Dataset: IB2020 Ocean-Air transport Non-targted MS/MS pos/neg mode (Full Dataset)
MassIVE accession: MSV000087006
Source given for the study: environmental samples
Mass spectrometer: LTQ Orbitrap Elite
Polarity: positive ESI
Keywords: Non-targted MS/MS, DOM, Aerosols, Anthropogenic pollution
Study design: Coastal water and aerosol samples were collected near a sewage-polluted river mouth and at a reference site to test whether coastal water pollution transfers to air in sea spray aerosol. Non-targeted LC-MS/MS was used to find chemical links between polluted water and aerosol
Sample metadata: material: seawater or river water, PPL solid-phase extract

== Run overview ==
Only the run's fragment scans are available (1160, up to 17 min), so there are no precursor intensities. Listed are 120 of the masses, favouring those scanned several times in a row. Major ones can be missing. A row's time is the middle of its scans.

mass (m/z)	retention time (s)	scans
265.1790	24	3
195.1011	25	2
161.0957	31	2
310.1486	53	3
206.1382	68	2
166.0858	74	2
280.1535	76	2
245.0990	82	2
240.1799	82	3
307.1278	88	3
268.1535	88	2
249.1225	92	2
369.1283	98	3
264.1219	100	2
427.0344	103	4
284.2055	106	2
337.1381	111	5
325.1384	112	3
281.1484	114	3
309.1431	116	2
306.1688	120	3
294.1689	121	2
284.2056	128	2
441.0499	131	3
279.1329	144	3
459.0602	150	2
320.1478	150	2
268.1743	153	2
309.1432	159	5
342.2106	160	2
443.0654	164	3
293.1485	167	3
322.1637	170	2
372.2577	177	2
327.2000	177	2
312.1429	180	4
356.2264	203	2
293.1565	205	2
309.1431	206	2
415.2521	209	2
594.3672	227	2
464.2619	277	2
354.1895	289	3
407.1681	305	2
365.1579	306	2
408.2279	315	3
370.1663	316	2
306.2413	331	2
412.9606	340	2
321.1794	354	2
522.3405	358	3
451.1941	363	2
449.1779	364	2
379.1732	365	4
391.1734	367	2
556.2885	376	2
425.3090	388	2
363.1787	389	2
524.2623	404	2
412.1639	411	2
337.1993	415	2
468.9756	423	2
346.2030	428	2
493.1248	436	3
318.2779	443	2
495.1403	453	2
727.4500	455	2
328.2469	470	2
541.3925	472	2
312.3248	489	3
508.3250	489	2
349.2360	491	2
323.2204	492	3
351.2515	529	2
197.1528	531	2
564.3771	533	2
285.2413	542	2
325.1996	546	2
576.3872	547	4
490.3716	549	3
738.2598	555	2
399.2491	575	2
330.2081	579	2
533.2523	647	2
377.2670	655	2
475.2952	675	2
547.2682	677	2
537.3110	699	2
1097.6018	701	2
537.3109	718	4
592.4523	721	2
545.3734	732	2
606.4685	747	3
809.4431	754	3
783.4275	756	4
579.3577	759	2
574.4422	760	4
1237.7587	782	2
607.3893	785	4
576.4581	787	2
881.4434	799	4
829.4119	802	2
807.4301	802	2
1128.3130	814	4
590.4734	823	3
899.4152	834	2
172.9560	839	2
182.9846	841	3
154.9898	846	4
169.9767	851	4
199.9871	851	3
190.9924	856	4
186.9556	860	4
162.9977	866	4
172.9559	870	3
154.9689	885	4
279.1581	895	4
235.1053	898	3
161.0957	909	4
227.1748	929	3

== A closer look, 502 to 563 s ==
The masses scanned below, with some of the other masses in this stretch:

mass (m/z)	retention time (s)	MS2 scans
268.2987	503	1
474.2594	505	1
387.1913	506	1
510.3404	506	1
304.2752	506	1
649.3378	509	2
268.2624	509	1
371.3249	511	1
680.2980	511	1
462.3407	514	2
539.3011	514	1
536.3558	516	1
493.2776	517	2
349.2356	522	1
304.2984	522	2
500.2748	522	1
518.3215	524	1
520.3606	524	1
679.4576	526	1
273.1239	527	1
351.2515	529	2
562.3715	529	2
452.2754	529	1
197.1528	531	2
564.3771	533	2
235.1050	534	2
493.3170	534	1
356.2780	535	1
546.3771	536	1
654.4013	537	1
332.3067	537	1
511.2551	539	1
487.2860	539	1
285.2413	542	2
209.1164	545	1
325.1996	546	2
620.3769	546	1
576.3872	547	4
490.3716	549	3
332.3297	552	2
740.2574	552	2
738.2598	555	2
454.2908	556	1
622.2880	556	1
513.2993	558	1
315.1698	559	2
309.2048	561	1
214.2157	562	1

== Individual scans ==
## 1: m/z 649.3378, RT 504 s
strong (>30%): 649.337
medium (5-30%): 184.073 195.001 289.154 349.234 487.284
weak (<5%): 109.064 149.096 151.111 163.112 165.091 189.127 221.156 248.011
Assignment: Precursor loses C6H10O5 to 487.284. Small ions: 151.111 C10H15O+, 109.064 C7H9O+.

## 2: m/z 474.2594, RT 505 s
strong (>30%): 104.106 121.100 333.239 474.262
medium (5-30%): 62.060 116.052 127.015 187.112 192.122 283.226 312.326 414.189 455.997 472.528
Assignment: [M+H]+ of LPE 18:4, C23H40NO7P (rule-based lipid annotation). The chain is known only by its carbons and double bonds.
Fragment ions: 474.262: C23H41NO7P+ precursor; 333.239: C21H33O3+; 283.226: C17H31O3+; 192.122: C8H18NO4+; 127.015: C2H8O4P+; 121.100: C9H13+; 62.060: C2H8NO+

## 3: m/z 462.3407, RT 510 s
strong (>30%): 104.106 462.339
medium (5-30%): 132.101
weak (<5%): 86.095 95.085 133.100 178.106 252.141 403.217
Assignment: [M+H]+ of C24H47NO7; a weak lead is LDGCC 14:0, CCCCCCCCCCCCCC(=O)OCC(O)COC(OCC[N+](C)(C)C)C(=O)[O-] or something close to it. (p = 0.62).
Fragment ions: 462.339: C24H48NO7+ precursor; 178.106: C7H16NO4+; 132.101: C6H14NO2+; 104.106: C5H14NO+; 86.095: C5H12N+

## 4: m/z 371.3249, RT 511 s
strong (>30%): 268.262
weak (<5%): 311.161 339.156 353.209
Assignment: The ion is C21H43N2O3+. (p = 0.99).
Fragment ions: 268.262: C17H34NO+

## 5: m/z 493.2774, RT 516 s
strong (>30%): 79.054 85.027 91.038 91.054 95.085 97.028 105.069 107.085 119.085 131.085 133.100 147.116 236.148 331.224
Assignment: The ion is C27H41O8+. (p = 0.90).
Fragment ions: 331.224: C21H31O3+; 147.116: C11H15+; 133.100: C10H13+; 131.085: C10H11+; 119.085: C9H11+; 107.085: C8H11+; 105.069: C8H9+; 97.028: C5H5O2+; 95.085: C7H11+; 91.054: C7H7+; 91.038: C3H7O3+; 85.027: C4H5O2+; 79.054: C6H7+

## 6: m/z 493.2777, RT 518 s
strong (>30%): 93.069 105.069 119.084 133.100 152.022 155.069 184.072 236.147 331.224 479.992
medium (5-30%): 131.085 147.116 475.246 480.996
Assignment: Precursor loses C6H10O5 to 331.224. Small ions: 155.069 C8H11O3+, 147.116 C11H15+, 133.100 C10H13+, 131.085 C10H11+, 105.069 C8H9+, 93.069 C7H9+.

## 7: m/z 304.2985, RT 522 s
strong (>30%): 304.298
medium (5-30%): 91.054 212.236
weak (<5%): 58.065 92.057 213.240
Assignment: [M]+ of C21H38N: Benzododecinium, CCCCCCCCCCCC[N+](C)(C)Cc1ccccc1, or an isomer much like it. (p = 0.93). Likely class: Benzene and substituted derivatives.
Fragment ions: 304.298: C21H38N+ precursor; 212.236: C14H30N+; 91.054: C7H7+; 58.065: C3H8N+

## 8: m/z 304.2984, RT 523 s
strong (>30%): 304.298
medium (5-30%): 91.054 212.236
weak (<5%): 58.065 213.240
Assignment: [M]+ of C21H38N: Benzododecinium, CCCCCCCCCCCC[N+](C)(C)Cc1ccccc1, or an isomer much like it. (p = 0.97). Likely class: Benzene and substituted derivatives.
Fragment ions: 304.298: C21H38N+ precursor; 212.236: C14H30N+; 91.054: C7H7+; 58.065: C3H8N+

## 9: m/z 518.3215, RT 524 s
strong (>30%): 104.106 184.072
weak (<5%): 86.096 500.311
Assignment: lysophosphatidylcholine; LPC 18:3; C26H48NO7P; [M+H]+.
Fragment ions: 184.072: C5H15NO4P+; 104.106: C5H14NO+

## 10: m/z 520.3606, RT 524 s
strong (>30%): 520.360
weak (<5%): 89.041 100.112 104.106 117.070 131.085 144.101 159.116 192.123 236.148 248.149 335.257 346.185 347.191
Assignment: [M+H]+ of LDGTS 20:5, C30H49NO6 (rule-based lipid annotation). The chain is known only by its carbons and double bonds.
Fragment ions: 520.360: C30H50NO6+ precursor; 335.257: C21H35O3+; 236.148: C10H22NO5+; 192.123: C8H18NO4+; 159.116: C12H15+; 144.101: C7H14NO2+; 131.085: C10H11+; 117.070: C9H9+; 100.112: C6H14N+

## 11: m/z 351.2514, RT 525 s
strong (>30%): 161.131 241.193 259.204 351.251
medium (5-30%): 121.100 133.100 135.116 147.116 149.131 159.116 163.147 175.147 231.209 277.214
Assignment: The ion is C21H35O4+. (p = 1.00).
Fragment ions: 351.251: C21H35O4+ precursor; 277.214: C18H29O2+; 259.204: C18H27O+; 241.193: C18H25+; 231.209: C17H27+; 175.147: C13H19+; 163.147: C12H19+; 161.131: C12H17+; 159.116: C12H15+; 149.131: C11H17+; 147.116: C11H15+; 135.116: C10H15+; 133.100: C10H13+; 121.100: C9H13+

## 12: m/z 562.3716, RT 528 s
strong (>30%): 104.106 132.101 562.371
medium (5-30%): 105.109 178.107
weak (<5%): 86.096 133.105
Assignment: [M+H]+ of C32H51NO7; a weak lead is LDGCC 22:6, CCC=CCC=CCC=CCC=CCC=CCC=CCCC(=O)OCC(O)COC(OCC[N+](C)(C)C)C(=O)[O-] or something close to it. (p = 0.65).
Fragment ions: 562.371: C32H52NO7+ precursor; 178.107: C7H16NO4+; 132.101: C6H14NO2+; 104.106: C5H14NO+

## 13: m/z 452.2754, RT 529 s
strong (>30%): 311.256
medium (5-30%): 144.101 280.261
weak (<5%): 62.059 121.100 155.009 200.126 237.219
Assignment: Lipid: LPE 16:1 (C21H42NO7P, [M+H]+).
Fragment ions: 311.256: C19H35O3+; 280.261: C18H34NO+; 144.101: C7H14NO2+; 62.059: C2H8NO+

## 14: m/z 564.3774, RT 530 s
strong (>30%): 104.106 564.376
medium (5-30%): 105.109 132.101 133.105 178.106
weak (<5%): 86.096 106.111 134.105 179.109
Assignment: Tentative formulas, best first: C34H50N3O4+ 0.38. Small ions: 132.101 C6H14NO2+, 104.106 C5H14NO+.

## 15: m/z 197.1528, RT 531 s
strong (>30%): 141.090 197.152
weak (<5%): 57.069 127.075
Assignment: C12H21O2+; most likely C12H20O2 as [M+H]+. No structure assigned. (p = 0.96).
Ranked candidates for C12H20O2 [M+H]+: 2-tert-butyl-5,5-dimethylcyclohexane-1,3-dione, CC1(C)CC(=O)C(C(C)(C)C)C(=O)C1: 0.12; not listed: 0.88
Fragment ions: 197.152: C12H21O2+ precursor; 141.090: C8H13O2+; 57.069: C4H9+

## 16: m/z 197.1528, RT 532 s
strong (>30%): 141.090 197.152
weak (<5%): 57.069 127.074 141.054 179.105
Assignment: C12H21O2+; most likely C12H20O2 as [M+H]+. No structure assigned. (p = 0.90).
Fragment ions: 197.152: C12H21O2+ precursor; 141.090: C8H13O2+; 57.069: C4H9+

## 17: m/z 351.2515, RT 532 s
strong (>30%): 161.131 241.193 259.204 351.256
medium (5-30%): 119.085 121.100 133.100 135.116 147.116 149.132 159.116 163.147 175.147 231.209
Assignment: Probably MG 18:4, C21H34O4, as [M+H]+. (p = 0.72).
Fragment ions: 259.204: C18H27O+; 241.193: C18H25+; 231.209: C17H27+; 175.147: C13H19+; 163.147: C12H19+; 161.131: C12H17+; 159.116: C12H15+; 149.132: C11H17+; 147.116: C11H15+; 135.116: C10H15+; 133.100: C10H13+; 121.100: C9H13+; 119.085: C9H11+

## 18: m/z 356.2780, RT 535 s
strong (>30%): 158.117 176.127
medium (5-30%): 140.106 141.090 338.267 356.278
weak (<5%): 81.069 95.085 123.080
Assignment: The ion is C20H38NO4+. (p = 1.00).
Fragment ions: 356.278: C20H38NO4+ precursor; 338.267: C20H36NO3+; 176.127: C8H18NO3+; 158.117: C8H16NO2+; 141.090: C8H13O2+; 140.106: C8H14NO+

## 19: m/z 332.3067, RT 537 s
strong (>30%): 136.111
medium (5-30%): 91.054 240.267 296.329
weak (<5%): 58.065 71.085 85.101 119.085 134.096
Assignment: Precursor loses HCl to 296.329. Small ions: 136.111 C9H14N+, 91.054 C7H7+.

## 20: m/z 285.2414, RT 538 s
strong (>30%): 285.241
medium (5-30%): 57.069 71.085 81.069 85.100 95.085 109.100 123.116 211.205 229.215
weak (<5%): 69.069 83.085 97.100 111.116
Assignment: The ion is C17H33O3+. (p = 1.00). Likely class: Glycerolipids.
Fragment ions: 285.241: C17H33O3+ precursor; 229.215: C14H29O2+; 211.205: C14H27O+; 123.116: C9H15+; 111.116: C8H15+; 109.100: C8H13+; 97.100: C7H13+; 95.085: C7H11+; 85.100: C6H13+; 83.085: C6H11+; 81.069: C6H9+; 71.085: C5H11+; 69.069: C5H9+; 57.069: C4H9+

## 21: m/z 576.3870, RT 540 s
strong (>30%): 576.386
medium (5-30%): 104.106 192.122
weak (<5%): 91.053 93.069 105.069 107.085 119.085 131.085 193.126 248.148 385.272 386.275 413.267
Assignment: Ion formula probably C33H54NO7+. (p = 0.82).
Fragment ions: 576.386: C33H54NO7+ precursor; 413.267: C26H37O4+; 385.272: C25H37O3+; 248.148: C11H22NO5+; 192.122: C8H18NO4+; 131.085: C10H11+; 119.085: C9H11+; 107.085: C8H11+; 105.069: C8H9+; 104.106: C5H14NO+; 93.069: C7H9+; 91.053: C7H7+

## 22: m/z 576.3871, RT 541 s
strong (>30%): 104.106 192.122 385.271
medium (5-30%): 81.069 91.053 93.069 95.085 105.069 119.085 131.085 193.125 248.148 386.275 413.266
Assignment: Ion formula probably C33H54NO7+. (p = 0.82).
Fragment ions: 413.266: C26H37O4+; 385.271: C25H37O3+; 248.148: C11H22NO5+; 192.122: C8H18NO4+; 131.085: C10H11+; 119.085: C9H11+; 105.069: C8H9+; 104.106: C5H14NO+; 95.085: C7H11+; 93.069: C7H9+; 91.053: C7H7+; 81.069: C6H9+

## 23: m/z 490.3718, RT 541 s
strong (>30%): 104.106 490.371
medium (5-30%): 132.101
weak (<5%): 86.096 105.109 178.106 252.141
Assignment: Likely LDGCC 16:0, CCCCCCCCCCCCCCCC(=O)OCC(O)COC(OCC[N+](C)(C)C)C(=O)[O-] or a close isomer (C26H51NO7, [M+H]+). (p = 0.83).
Fragment ions: 490.371: C26H52NO7+ precursor; 178.106: C7H16NO4+; 132.101: C6H14NO2+; 104.106: C5H14NO+

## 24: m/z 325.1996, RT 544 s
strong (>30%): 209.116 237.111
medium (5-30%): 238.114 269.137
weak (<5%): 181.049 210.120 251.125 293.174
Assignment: C18H29O5+; most likely C18H28O5 as [M+H]+. No structure assigned. (p = 0.82).
Fragment ions: 269.137: C14H21O5+; 237.111: C13H17O4+; 209.116: C12H17O3+

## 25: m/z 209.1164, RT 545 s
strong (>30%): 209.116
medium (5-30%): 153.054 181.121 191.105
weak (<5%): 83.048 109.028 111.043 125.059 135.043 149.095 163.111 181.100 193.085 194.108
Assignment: The ion is C12H17O3+. (p = 1.00).
Fragment ions: 209.116: C12H17O3+ precursor; 193.085: C11H13O3+; 191.105: C12H15O2+; 181.121: C11H17O2+; 163.111: C11H15O+; 153.054: C8H9O3+; 149.095: C10H13O+; 135.043: C8H7O2+; 125.059: C7H9O2+; 111.043: C6H7O2+; 109.028: C6H5O2+; 83.048: C5H7O+

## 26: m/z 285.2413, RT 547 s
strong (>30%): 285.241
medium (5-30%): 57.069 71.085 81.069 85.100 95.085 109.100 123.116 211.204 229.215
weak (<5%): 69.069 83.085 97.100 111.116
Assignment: The ion is C17H33O3+. (p = 1.00).
Fragment ions: 285.241: C17H33O3+ precursor; 229.215: C14H29O2+; 211.204: C14H27O+; 123.116: C9H15+; 111.116: C8H15+; 109.100: C8H13+; 97.100: C7H13+; 95.085: C7H11+; 85.100: C6H13+; 83.085: C6H11+; 81.069: C6H9+; 71.085: C5H11+; 69.069: C5H9+; 57.069: C4H9+

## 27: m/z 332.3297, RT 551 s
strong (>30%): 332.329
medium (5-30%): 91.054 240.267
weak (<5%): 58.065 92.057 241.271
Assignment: [M]+ of C23H42N: Benzyl-dimethyl-tetradecylammonium, CCCCCCCCCCCCCC[N+](C)(C)Cc1ccccc1, or an isomer much like it. (p = 0.96).
Fragment ions: 332.329: C23H42N+ precursor; 240.267: C16H34N+; 91.054: C7H7+; 58.065: C3H8N+

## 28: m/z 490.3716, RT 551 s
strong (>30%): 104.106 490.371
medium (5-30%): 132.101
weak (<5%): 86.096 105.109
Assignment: Likely LDGCC 16:0, CCCCCCCCCCCCCCCC(=O)OCC(O)COC(OCC[N+](C)(C)C)C(=O)[O-] or a close isomer (C26H51NO7, [M+H]+). (p = 0.84).
Fragment ions: 490.371: C26H52NO7+ precursor; 132.101: C6H14NO2+; 104.106: C5H14NO+

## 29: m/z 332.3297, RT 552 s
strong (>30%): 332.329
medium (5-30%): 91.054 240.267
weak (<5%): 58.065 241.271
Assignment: [M]+ of C23H42N: Benzyl-dimethyl-tetradecylammonium, CCCCCCCCCCCCCC[N+](C)(C)Cc1ccccc1, or an isomer much like it. (p = 0.95).
Fragment ions: 332.329: C23H42N+ precursor; 240.267: C16H34N+; 91.054: C7H7+; 58.065: C3H8N+

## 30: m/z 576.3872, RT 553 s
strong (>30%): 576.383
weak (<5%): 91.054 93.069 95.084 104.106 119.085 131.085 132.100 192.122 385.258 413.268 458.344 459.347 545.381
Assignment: Ion formula probably C33H54NO7+. This scan alone may not settle the call. (p = 0.78).
Fragment ions: 576.383: C33H54NO7+ precursor; 458.344: C25H48NO6+; 385.258: C24H35NO3+•; 192.122: C8H18NO4+; 132.100: C6H14NO2+; 131.085: C10H11+; 119.085: C9H11+; 104.106: C5H14NO+; 95.084: C7H11+; 93.069: C7H9+; 91.054: C7H7+

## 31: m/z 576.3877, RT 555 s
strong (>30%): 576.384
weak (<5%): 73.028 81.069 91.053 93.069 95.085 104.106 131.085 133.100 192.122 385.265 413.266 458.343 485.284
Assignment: Ion formula probably C33H54NO7+. This scan alone may not settle the call. (p = 0.78).
Fragment ions: 576.384: C33H54NO7+ precursor; 458.343: C25H48NO6+; 413.266: C26H37O4+; 192.122: C8H18NO4+; 133.100: C10H13+; 131.085: C10H11+; 104.106: C5H14NO+; 95.085: C7H11+; 93.069: C7H9+; 91.053: C7H7+; 81.069: C6H9+; 73.028: C3H5O2+

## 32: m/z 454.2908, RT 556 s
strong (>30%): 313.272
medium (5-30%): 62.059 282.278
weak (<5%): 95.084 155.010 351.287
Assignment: Lipid: LPE 16:0 (C21H44NO7P, [M+H]+).
Fragment ions: 313.272: C19H37O3+; 282.278: C18H36NO+; 62.059: C2H8NO+

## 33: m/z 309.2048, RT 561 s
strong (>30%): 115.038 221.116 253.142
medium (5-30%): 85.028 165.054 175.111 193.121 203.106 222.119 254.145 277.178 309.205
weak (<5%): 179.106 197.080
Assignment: C18H29O4+; most likely C18H28O4 as [M+H]+. No structure assigned. (p = 0.94).
Fragment ions: 309.205: C18H29O4+ precursor; 277.178: C17H25O3+; 253.142: C14H21O4+; 221.116: C13H17O3+; 197.080: C10H13O4+; 193.121: C12H17O2+; 175.111: C12H15O+; 165.054: C9H9O3+; 115.038: C5H7O3+; 85.028: C4H5O2+

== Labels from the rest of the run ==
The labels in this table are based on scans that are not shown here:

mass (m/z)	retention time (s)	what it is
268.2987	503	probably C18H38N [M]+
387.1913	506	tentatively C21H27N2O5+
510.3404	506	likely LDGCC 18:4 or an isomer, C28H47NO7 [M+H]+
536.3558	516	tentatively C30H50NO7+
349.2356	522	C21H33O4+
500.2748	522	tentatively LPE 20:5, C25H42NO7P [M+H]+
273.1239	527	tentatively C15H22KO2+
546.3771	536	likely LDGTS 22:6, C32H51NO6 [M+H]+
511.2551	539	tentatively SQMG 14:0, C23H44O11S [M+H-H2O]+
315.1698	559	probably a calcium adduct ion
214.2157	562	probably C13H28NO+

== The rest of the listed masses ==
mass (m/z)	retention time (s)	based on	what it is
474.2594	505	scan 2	LPE 18:4, C23H40NO7P [M+H]+
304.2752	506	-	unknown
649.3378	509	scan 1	unknown
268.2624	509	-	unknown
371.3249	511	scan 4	C21H43N2O3+
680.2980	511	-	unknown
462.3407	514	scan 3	tentatively LDGCC 14:0 or an isomer, C24H47NO7 [M+H]+
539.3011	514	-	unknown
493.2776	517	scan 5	C27H41O8+
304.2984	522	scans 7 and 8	Benzododecinium or an isomer, C21H38N [M]+, usually a lab contaminant
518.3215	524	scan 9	LPC 18:3, C26H48NO7P [M+H]+
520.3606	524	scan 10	LDGTS 20:5, C30H49NO6 [M+H]+
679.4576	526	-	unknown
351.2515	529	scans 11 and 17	likely MG 18:4, C21H34O4 [M+H]+
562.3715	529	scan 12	tentatively LDGCC 22:6 or an isomer, C32H51NO7 [M+H]+
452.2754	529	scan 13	LPE 16:1, C21H42NO7P [M+H]+
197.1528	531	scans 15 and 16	probably C12H20O2 [M+H]+
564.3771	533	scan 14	unknown
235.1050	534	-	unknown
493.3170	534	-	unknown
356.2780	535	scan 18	C20H38NO4+
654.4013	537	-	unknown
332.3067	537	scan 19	unknown
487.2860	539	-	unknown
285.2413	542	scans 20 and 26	C17H33O3+
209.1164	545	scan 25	C12H17O3+
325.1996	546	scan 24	probably C18H28O5 [M+H]+
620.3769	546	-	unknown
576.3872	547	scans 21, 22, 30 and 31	tentatively C33H54NO7+
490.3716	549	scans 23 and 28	likely LDGCC 16:0 or an isomer, C26H51NO7 [M+H]+
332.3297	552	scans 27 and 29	Benzyl-dimethyl-tetradecylammonium or an isomer, C23H42N [M]+, usually a lab contaminant
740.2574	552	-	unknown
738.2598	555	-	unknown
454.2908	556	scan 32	LPE 16:0, C21H44NO7P [M+H]+
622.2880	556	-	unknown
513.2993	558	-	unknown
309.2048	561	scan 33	probably C18H28O4 [M+H]+